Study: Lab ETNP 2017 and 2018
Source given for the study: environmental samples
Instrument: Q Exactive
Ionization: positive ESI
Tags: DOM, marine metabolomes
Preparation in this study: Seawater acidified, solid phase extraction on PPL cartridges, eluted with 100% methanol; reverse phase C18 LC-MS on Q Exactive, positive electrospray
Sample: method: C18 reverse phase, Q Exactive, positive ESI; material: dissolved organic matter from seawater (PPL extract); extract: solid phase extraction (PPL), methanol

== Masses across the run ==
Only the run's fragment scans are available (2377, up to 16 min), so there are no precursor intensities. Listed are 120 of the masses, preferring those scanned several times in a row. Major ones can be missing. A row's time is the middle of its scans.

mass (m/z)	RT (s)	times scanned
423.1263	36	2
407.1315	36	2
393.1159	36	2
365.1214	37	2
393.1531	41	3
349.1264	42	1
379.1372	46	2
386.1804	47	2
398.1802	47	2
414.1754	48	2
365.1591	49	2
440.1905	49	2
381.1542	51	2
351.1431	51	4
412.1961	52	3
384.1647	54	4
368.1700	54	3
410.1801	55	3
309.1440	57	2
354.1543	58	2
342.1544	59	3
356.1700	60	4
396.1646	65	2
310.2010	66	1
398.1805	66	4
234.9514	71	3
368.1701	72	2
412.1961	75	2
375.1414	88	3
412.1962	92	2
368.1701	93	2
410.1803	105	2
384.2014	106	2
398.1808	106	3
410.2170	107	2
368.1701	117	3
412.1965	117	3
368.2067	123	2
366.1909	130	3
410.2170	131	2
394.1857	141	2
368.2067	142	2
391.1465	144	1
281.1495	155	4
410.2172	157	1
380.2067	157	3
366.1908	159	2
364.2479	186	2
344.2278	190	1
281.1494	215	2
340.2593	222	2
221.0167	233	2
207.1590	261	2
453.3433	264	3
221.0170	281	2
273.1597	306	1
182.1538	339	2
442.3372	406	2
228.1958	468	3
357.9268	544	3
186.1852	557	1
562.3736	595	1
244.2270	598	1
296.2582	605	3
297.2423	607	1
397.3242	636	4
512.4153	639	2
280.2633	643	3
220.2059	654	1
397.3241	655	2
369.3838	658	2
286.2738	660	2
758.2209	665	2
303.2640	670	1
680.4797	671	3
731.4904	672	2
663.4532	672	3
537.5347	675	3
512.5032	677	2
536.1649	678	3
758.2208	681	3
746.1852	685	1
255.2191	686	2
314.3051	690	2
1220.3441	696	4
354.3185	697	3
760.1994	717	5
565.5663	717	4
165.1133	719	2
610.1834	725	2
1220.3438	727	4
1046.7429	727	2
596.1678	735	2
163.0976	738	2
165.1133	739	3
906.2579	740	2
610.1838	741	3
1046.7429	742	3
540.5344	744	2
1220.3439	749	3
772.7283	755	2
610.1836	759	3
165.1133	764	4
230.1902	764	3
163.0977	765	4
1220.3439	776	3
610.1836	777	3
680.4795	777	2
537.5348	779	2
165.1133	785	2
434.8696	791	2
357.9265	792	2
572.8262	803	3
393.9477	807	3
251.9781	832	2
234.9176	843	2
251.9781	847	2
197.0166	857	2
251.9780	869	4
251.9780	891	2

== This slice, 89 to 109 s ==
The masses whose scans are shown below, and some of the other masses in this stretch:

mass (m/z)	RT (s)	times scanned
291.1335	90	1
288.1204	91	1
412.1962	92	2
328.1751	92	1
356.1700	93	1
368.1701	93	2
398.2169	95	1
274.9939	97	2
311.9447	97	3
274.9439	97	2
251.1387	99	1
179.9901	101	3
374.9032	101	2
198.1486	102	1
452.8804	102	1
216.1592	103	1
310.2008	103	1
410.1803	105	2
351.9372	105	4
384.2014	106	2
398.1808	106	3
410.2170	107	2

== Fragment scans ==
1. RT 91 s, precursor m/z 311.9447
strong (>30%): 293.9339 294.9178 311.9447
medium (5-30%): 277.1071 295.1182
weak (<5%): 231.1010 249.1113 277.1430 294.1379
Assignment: Precursor loses NH3 to 294.9178, H2O to 293.9339.

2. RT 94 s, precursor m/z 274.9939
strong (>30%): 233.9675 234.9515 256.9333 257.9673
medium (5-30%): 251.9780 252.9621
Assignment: Likely inorganic or metal-containing ion.

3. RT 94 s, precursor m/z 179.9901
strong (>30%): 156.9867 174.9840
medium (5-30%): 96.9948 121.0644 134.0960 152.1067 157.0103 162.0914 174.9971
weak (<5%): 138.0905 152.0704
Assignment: Reads as calcium adduct ion (CaC5H6N3S+).

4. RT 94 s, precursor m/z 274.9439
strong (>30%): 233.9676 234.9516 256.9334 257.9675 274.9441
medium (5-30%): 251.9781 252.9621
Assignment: Likely inorganic or metal-containing ion.

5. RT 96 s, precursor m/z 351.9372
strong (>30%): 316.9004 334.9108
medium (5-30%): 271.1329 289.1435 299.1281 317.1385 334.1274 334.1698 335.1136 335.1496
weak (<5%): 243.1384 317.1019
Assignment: Precursor loses NH3 to 334.9108, H2O + NH3 to 316.9004.

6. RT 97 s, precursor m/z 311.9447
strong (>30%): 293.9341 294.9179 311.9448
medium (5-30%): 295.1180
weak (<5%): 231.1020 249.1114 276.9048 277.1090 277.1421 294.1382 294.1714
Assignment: Precursor loses NH3 to 294.9179, H2O to 293.9341.

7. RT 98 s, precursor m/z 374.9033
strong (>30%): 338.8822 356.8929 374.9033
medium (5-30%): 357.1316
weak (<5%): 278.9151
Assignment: Likely inorganic or metal-containing ion.

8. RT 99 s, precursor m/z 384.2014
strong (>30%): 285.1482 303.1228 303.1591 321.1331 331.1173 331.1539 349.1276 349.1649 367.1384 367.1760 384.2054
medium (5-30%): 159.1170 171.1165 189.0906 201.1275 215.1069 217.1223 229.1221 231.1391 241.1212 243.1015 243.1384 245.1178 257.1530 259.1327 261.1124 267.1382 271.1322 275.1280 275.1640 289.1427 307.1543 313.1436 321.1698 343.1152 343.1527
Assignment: Precursor loses NH3 to 367.1760, H2O + NH3 to 349.1649. Low-mass fragments fit 171.1165 C13H15+, 159.1170 C12H15+.

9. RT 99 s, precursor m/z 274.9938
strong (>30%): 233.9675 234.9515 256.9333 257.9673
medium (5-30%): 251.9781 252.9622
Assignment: Likely inorganic or metal-containing ion.

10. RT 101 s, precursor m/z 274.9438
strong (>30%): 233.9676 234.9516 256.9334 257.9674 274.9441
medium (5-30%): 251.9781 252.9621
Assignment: Likely inorganic or metal-containing ion.

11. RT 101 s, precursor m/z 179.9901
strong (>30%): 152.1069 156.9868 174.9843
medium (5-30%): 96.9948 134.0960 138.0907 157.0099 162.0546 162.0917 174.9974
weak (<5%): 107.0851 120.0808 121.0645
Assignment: Reads as calcium adduct ion (CaC5H6N3S+).

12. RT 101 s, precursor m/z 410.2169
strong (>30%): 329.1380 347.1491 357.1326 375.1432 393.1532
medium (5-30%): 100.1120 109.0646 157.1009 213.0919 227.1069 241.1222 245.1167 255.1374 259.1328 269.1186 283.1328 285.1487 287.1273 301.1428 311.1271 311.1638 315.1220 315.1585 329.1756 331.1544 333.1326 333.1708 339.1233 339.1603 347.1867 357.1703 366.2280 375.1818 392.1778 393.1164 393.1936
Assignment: Precursor loses CO2 to 366.2280. Low-mass fragments fit 157.1009 C12H13+, 109.0646 C7H9O+, 100.1120 C6H14N+.

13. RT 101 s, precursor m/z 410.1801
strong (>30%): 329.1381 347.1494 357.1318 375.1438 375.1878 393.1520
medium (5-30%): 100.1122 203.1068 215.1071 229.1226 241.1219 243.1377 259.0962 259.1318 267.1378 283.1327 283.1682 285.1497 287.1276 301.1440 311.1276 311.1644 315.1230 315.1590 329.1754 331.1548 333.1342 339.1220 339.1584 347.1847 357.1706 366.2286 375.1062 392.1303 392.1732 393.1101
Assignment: Precursor loses H2O + NH3 to 375.1438. Low-mass fragments fit 100.1122 C6H14N+.

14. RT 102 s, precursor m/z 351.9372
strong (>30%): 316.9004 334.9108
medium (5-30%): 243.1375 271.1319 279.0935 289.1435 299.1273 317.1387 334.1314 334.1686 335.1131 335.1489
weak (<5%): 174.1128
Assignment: Precursor loses NH3 to 334.9108, H2O + NH3 to 316.9004.

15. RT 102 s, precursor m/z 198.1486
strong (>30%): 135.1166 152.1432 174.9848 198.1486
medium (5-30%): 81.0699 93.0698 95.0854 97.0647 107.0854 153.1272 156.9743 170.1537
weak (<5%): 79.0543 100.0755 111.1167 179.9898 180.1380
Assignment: The ion is C11H20NO2+. This ion alone may not settle the call.

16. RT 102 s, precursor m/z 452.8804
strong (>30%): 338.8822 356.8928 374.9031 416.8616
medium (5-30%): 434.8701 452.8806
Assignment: Likely inorganic or metal-containing ion.

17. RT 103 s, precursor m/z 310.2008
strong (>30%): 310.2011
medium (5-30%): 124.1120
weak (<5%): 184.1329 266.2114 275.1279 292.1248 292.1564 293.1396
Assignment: The ion is C17H28NO4+.
Fragment ions:
- 124.1120: C8H14N+
- 184.1329: C10H18NO2+
- 266.2114: C16H28NO2+
- 310.2011: precursor

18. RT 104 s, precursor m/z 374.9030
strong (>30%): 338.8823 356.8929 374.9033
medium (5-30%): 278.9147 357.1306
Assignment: Likely inorganic or metal-containing ion.

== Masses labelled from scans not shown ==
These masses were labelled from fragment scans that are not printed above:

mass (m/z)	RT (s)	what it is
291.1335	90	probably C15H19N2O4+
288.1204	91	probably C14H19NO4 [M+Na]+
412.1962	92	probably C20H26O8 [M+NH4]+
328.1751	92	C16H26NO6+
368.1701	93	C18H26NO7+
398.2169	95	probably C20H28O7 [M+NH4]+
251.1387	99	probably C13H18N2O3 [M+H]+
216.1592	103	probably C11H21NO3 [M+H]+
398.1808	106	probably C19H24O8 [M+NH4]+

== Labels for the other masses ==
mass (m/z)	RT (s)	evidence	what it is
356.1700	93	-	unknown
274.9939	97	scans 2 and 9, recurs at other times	probably an inorganic or metal-containing ion (perhaps background, or a peak's tail)
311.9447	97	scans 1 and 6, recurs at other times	unknown (perhaps background, or a peak's tail)
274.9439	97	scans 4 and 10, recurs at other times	probably an inorganic or metal-containing ion (perhaps background, or a peak's tail)
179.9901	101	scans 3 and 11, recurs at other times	probably a calcium adduct ion (perhaps background, or a peak's tail)
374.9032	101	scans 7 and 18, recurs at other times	probably an inorganic or metal-containing ion (perhaps background, or a peak's tail)
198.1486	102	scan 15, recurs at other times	probably C11H20NO2+ (perhaps background, or a peak's tail)
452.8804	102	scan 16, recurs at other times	probably an inorganic or metal-containing ion (perhaps background, or a peak's tail)
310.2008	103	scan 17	C17H28NO4+
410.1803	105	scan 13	unknown
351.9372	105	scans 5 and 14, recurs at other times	unknown (perhaps background, or a peak's tail)
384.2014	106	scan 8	unknown
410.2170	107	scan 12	unknown